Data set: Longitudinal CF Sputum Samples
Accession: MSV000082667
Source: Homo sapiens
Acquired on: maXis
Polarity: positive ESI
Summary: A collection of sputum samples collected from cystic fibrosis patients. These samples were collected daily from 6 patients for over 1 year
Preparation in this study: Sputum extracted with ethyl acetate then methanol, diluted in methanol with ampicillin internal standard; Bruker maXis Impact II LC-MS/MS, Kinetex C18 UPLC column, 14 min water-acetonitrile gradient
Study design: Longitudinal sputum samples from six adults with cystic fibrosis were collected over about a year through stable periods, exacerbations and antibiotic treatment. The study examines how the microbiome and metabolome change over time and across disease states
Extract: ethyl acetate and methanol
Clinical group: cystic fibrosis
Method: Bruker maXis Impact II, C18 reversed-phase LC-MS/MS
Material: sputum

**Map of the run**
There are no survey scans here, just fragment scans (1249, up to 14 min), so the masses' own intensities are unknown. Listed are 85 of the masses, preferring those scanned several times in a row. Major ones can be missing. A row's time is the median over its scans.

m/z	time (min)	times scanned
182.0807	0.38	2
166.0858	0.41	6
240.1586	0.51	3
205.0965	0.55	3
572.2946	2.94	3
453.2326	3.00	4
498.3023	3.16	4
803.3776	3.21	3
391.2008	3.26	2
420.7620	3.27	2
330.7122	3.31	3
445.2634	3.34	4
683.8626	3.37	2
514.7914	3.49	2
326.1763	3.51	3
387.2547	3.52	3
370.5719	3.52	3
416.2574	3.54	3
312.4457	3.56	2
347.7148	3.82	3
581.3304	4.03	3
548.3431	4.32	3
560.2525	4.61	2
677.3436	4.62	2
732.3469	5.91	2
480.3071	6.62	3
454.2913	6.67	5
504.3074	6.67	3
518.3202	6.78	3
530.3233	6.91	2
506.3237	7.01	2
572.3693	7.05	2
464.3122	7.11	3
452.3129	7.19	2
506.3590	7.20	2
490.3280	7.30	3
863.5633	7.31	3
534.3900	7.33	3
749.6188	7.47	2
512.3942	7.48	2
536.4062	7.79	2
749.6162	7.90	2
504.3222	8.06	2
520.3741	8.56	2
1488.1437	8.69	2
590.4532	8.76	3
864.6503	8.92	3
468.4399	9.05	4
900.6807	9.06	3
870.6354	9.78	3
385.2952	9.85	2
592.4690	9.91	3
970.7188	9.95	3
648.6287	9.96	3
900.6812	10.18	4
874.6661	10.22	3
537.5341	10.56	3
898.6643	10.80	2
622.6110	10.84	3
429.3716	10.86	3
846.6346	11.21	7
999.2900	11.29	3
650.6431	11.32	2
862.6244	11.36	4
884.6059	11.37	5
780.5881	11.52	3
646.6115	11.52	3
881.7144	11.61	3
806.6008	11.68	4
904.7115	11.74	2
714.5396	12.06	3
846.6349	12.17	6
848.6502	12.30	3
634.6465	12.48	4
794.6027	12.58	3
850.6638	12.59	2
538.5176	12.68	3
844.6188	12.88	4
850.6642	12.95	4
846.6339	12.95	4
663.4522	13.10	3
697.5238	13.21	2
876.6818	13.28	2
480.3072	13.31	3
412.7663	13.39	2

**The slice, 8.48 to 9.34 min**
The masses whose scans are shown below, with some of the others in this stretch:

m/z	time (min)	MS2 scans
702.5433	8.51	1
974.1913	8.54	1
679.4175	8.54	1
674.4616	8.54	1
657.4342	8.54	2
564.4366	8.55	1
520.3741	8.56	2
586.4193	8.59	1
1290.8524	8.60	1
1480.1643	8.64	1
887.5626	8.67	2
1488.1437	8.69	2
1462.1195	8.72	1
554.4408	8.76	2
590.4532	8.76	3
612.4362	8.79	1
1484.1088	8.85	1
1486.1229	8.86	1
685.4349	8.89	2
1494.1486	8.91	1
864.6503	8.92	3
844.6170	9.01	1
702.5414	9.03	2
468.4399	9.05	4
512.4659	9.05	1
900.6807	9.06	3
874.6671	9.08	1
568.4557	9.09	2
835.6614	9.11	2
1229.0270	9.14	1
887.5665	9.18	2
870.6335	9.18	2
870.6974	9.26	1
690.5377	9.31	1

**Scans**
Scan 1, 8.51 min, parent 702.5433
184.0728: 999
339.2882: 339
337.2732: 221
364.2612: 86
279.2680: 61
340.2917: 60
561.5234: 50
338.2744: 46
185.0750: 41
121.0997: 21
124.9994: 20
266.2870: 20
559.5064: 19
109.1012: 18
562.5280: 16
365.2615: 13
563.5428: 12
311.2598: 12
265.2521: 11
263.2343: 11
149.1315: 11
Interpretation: The ion is C39H77NO7P+. Likely class: Glycerophospholipids.
Fragment ions:
  561.5234 C37H69O3+ loss of C2H8NO4P
  339.2882 C21H39O3+
  337.2732 C21H37O3+
  279.2680 C19H35O+

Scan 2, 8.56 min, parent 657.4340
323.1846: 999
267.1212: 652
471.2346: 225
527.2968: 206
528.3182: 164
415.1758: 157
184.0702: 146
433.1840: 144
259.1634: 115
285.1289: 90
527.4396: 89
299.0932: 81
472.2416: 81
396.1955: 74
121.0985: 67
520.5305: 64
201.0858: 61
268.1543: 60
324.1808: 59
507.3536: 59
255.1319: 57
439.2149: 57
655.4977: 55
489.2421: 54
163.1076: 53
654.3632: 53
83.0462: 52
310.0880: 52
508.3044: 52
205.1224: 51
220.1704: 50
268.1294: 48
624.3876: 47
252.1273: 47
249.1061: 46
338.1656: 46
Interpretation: [M+H]+ of C39H60O8; best candidate, uncertain: CC(C)(C)c1cc(CCC(=O)OCC(CO)(CO)COC(=O)CCc2cc(C(C)(C)C)c(O)c(C(C)(C)C)c2)cc(C(C)(C)C)c1O. Likely class: Benzene and substituted derivatives. A better scan would help confirm this.
Structure candidates for C39H60O8 [M+H]+, most likely first:
  CC(C)(C)c1cc(CCC(=O)OCC(CO)(CO)COC(=O)CCc2cc(C(C)(C)C)c(O)c(C(C)(C)C)c2)cc(C(C)(C)C)c1O (59%)
  CC(C)(C)c1cc(CCC(=O)OCC(C)(COC(=O)CCc2cc(C(C)(C)C)c(O)c(C(C)(C)C)c2)C(O)O)cc(C(C)(C)C)c1O (5%)
  other (36%)
Fragment ions:
  527.2968 C31H43O7+ loss of C8H18O
  471.2346 C27H35O7+ loss of C12H26O
  433.1840 C23H29O8+
  415.1758 C23H27O7+
  323.1846 C18H27O5+
  267.1212 C14H19O5+
  205.1224 C13H17O2+

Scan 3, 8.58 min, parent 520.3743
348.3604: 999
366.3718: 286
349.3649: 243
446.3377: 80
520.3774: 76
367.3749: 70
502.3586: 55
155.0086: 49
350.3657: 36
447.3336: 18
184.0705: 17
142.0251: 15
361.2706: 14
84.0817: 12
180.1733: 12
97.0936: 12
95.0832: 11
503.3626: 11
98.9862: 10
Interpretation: Likely the lipid LPE O-22:2 (C27H54NO6P, [M+H]+).
Fragment ions:
  520.3774 C27H55NO6P+ (precursor)
  446.3377 C24H49NO4P+ loss of C3H6O2
  366.3718 C24H48NO+ loss of C3H7O5P
  348.3604 C24H46N+ loss of C3H9O6P

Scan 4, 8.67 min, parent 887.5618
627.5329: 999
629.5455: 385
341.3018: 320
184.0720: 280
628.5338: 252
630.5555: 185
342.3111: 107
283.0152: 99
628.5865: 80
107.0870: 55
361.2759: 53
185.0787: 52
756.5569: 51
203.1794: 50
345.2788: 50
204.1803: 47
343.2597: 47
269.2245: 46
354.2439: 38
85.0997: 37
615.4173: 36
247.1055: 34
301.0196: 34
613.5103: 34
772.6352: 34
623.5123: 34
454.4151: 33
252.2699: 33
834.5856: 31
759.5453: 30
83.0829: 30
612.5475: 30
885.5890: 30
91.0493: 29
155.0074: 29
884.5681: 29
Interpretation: A weak lead: PI 38:4, C47H83O13P, [M+H]+.
Fragment ions:
  630.5555 C41H74O4+•
  627.5329 C41H71O4+
  345.2788 C23H37O2+
  283.0152 C15H8O4P+
  269.2245 C20H29+
  203.1794 C15H23+

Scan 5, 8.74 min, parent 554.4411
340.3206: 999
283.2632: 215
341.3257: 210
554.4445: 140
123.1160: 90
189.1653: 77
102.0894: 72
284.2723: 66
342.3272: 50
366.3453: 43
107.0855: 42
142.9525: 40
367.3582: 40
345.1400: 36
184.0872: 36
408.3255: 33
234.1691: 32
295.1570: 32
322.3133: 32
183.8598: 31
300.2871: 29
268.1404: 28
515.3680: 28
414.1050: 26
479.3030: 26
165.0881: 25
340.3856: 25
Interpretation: Best ion formula, uncertain: C32H60NO6+. Likely class: Fatty Acyls. A better scan would help confirm this.
Fragment ions:
  554.4445 C32H60NO6+ (precursor)
  340.3206 C21H42NO2+
  283.2632 C18H35O2+
  123.1160 C9H15+
  107.0855 C8H11+

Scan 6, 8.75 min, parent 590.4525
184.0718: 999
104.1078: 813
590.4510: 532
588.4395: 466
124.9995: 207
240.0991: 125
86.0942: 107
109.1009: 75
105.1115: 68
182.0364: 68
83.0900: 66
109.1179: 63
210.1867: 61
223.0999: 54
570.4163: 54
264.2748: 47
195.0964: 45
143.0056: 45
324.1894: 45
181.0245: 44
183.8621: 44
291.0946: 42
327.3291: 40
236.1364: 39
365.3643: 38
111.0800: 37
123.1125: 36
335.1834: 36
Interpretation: The ion is C32H65NO6P+. A better scan would help confirm this.

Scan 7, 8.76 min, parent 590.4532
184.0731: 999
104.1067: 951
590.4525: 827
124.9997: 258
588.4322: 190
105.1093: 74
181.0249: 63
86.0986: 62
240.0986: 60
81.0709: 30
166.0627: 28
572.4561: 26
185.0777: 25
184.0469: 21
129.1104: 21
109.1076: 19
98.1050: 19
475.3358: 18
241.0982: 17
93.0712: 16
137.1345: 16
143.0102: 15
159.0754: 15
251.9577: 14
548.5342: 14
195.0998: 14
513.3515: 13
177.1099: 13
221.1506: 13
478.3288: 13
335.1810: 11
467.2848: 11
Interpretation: Likely formula C32H64NO6P ([M+H]+, ion C32H65NO6P+). Likely class: Glycerophospholipids.
Fragment ions:
  590.4525 C32H65NO6P+ (precursor)
  240.0986 C8H19NO5P+
  181.0249 C5H10O5P+
  124.9997 C2H6O4P+
  104.1067 C5H14NO+

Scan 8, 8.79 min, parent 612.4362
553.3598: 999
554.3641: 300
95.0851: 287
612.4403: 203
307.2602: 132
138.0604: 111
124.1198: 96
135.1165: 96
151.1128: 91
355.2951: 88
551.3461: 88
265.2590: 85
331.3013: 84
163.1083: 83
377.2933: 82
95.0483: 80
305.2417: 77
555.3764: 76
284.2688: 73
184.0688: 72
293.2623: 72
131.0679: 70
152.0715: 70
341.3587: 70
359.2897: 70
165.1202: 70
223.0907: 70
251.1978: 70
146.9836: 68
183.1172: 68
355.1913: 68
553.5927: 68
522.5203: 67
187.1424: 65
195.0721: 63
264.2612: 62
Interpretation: Comes out with scan 7, and the two masses fit one molecule, C32H64NO6P, as [M+H]+ there and [M+Na]+ here. A weak lead: LPC O-24:2, C32H64NO6P, [M+Na]+. This ion alone may not settle the call.
Fragment ions:
  612.4403 C32H64NNaO6P+ (precursor)
  555.3764 C29H57NaO6P+ loss of C3H7N
  553.3598 C29H55NaO6P+ loss of C3H9N
  359.2897 C22H40NaO2+
  307.2602 C18H36NaO2+
  251.1978 C14H28NaO2+
  183.1172 C14H15+
  163.1083 C9H16NaO+
  146.9836 C4H4O4P+
  135.1165 C10H15+
  95.0851 C7H11+
  95.0483 C6H7O+

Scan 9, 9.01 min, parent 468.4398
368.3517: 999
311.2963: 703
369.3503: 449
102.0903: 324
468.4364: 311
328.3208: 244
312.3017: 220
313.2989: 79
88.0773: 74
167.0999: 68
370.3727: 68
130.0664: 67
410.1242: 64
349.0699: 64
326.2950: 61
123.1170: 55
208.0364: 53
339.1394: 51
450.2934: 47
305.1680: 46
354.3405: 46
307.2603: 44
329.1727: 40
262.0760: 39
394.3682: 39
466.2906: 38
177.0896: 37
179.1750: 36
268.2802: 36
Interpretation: Tentatively CCCCCCCCCCCCCCCCCC(=O)OCCN1C(C)(C)CC(O)CC1(C)C or a related isomer (C29H57NO3, [M+H]+). Likely class: Fatty Acyls. A better scan would help confirm this.
Fragment ions:
  468.4364 C29H58NO3+ (precursor)
  369.3503 C27H45+
  368.3517 C23H46NO2+ loss of C6H12O
  328.3208 C20H42NO2+ loss of C9H16O
  123.1170 C9H15+
  102.0903 C5H12NO+

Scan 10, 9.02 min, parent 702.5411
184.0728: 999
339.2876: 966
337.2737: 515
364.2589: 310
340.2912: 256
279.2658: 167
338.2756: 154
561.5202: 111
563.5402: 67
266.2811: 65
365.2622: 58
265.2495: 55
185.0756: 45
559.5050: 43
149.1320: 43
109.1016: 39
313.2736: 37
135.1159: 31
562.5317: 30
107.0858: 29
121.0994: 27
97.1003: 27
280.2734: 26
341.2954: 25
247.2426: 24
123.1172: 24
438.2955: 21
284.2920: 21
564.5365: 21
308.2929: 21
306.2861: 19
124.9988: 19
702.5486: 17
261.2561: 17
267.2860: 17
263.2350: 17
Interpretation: The ion is C39H77NO7P+. Likely class: Glycerophospholipids.
Fragment ions:
  702.5486 C39H77NO7P+ (precursor)
  563.5402 C37H71O3+ loss of C2H6NO4P
  559.5050 C37H67O3+
  364.2589 C18H39NO4P+
  339.2876 C21H39O3+
  337.2737 C21H37O3+
  149.1320 C11H17+

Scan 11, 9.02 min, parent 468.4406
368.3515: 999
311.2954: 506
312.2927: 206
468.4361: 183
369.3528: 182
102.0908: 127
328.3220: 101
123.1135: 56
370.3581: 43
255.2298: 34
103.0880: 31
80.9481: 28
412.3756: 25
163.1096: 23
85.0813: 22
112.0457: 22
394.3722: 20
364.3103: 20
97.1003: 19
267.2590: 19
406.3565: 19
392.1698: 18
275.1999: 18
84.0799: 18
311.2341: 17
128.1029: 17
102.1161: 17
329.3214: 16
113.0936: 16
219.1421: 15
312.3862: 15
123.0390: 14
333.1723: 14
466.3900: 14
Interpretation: Tentatively CCCCCCCCCCCCCCCCCC(=O)OCCN1C(C)(C)CC(O)CC1(C)C or a related isomer (C29H57NO3, [M+H]+). Likely class: Fatty Acyls. A better scan would help confirm this.
Fragment ions:
  468.4361 C29H58NO3+ (precursor)
  368.3515 C23H46NO2+ loss of C6H12O
  102.0908 C5H12NO+

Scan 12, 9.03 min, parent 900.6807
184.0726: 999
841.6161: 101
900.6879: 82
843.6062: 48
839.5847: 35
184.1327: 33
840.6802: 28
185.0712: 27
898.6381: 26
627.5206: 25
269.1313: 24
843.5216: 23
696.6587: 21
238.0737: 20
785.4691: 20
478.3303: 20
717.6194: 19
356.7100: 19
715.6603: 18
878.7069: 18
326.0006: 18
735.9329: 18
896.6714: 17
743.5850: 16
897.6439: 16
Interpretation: Likely the lipid PC O-46:8 (C54H94NO7P, [M+H]+). A better scan would help confirm this.

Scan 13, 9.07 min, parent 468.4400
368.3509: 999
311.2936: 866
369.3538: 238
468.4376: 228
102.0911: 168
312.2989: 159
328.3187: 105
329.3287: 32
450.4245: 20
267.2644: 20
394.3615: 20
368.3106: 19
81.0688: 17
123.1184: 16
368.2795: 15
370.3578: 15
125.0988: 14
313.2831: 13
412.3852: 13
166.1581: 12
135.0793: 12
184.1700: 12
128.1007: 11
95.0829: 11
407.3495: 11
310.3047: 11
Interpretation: Tentatively CCCCCCCCCCCCCCCCCC(=O)OCCN1C(C)(C)CC(O)CC1(C)C or a related isomer (C29H57NO3, [M+H]+). Likely class: Fatty Acyls.
Fragment ions:
  468.4376 C29H58NO3+ (precursor)
  368.3509 C23H46NO2+ loss of C6H12O
  311.2936 C20H39O2+ loss of C9H19NO
  102.0911 C5H12NO+

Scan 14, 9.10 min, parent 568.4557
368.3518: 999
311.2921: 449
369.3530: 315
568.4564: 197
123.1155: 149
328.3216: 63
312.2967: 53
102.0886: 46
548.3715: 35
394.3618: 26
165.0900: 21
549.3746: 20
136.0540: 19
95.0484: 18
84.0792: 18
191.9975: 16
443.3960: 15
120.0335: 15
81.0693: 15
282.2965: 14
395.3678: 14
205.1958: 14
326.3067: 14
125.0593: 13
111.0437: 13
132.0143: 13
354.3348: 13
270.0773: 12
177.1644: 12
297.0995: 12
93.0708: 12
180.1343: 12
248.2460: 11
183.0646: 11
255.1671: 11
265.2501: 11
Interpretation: Likely formula C33H61NO6 ([M+H]+, ion C33H62NO6+). A better scan would help confirm this.
Structure candidates for C33H61NO6 [M+H]+, most likely first:
  CCCCCCCCCCCCCCCCCC(=O)OCCN1C(C)(C)CC(OC(=O)CCC(=O)O)CC1(C)C (in silico) (18%)
  other (82%)
Fragment ions:
  568.4564 C33H62NO6+ (precursor)
  368.3518 C23H46NO2+
  328.3216 C20H42NO2+

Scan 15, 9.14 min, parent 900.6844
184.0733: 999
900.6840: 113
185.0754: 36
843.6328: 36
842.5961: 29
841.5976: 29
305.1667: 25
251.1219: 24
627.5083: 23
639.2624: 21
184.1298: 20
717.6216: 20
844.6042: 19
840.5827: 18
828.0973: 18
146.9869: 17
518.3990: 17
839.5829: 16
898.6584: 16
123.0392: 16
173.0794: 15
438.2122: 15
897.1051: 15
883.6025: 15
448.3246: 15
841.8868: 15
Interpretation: Best ion formula, uncertain: C54H95NO7P+. A better scan would help confirm this.

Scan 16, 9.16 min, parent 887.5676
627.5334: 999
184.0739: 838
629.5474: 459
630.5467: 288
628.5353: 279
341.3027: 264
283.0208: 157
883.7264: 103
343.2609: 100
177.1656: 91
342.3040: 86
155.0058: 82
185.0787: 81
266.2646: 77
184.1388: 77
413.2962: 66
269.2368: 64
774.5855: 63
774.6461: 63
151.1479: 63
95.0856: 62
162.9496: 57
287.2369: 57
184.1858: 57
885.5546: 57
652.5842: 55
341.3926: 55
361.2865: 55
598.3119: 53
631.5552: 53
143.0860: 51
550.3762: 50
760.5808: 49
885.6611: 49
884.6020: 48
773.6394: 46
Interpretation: By mass alone: 151.1479 C11H19+, 95.0856 C7H11+. No formula scored well. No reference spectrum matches.

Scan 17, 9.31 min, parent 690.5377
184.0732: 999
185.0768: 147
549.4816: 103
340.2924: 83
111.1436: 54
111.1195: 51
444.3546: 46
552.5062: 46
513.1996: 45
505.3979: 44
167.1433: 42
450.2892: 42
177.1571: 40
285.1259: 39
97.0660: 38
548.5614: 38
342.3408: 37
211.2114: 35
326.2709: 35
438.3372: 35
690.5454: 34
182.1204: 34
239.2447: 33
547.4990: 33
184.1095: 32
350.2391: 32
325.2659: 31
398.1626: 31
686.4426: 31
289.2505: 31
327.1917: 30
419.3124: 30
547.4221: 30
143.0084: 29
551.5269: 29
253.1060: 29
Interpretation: [M+H]+ of PC O-30:1, C38H76NO7P (rule-based lipid annotation).
Fragment ions:
  690.5454 C38H77NO7P+ (precursor)
  167.1433 C11H19O+

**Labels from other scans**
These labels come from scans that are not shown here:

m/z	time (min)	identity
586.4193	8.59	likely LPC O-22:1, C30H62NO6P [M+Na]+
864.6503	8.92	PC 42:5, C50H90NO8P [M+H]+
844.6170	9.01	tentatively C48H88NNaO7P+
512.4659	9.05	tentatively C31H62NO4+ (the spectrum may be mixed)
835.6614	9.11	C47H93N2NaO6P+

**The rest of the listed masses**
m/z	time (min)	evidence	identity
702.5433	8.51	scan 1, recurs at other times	C39H77NO7P+ (perhaps background, or a peak's tail)
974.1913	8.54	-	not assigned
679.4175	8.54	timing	probably [M+Na]+ of the molecule that gives 657.4342 (C39H60O8), usually a lab contaminant
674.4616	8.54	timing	probably [M+NH4]+ of the molecule that gives 657.4342 (C39H60O8), usually a lab contaminant
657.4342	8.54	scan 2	tentatively CC(C)(C)c1cc(CCC(=O)OCC(CO)(CO)COC(=O)CCc2cc(C(C)(C)C)c(O)c(C(C)(C)C)c2)cc(C(C)(C)C)c1O, C39H60O8 [M+H]+, usually a lab contaminant
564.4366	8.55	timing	probably [M+H]+ of the molecule that gives 586.4193 (likely LPC O-22:1)
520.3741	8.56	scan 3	likely LPE O-22:2, C27H54NO6P [M+H]+
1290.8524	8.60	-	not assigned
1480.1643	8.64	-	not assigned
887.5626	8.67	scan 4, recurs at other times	tentatively PI 38:4, C47H83O13P [M+H]+ (perhaps background, or a peak's tail)
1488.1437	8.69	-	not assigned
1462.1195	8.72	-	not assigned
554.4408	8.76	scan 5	tentatively C32H60NO6+
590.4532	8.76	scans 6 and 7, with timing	probably [M+H]+ of the molecule that gives 612.4362 (tentatively LPC O-24:2)
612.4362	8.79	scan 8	tentatively LPC O-24:2, C32H64NO6P [M+Na]+
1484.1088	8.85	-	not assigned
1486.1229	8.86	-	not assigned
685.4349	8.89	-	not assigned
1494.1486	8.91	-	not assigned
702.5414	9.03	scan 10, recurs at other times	C39H77NO7P+ (perhaps background, or a peak's tail)
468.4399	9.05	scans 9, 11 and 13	tentatively CCCCCCCCCCCCCCCCCC(=O)OCCN1C(C)(C)CC(O)CC1(C)C or an isomer, C29H57NO3 [M+H]+, usually a lab contaminant
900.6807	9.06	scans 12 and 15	likely PC O-46:8, C54H94NO7P [M+H]+
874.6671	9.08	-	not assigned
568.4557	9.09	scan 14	probably C33H61NO6 [M+H]+
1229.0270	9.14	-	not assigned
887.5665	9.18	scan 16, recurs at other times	not assigned (perhaps background, or a peak's tail)
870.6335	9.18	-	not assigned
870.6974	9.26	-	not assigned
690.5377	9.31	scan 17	PC O-30:1, C38H76NO7P [M+H]+

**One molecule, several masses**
- At 8.54 min, 3 masses probably come from one molecule, tentatively CC(C)(C)c1cc(CCC(=O)OCC(CO)(CO)COC(=O)CCc2cc(C(C)(C)C)c(O)c(C(C)(C)C)c2)cc(C(C)(C)C)c1O (C39H60O8), usually a lab contaminant: 657.4342 [M+H]+, 679.4175 [M+Na]+ and 674.4616 [M+NH4]+.
- At 8.59 min, 2 masses probably come from one molecule, likely LPC O-22:1 (C30H62NO6P): 586.4193 [M+Na]+ and 564.4366 [M+H]+.
- At 8.79 min, 2 masses probably come from one molecule, tentatively LPC O-24:2 (C32H64NO6P): 612.4362 [M+Na]+ and 590.4532 [M+H]+.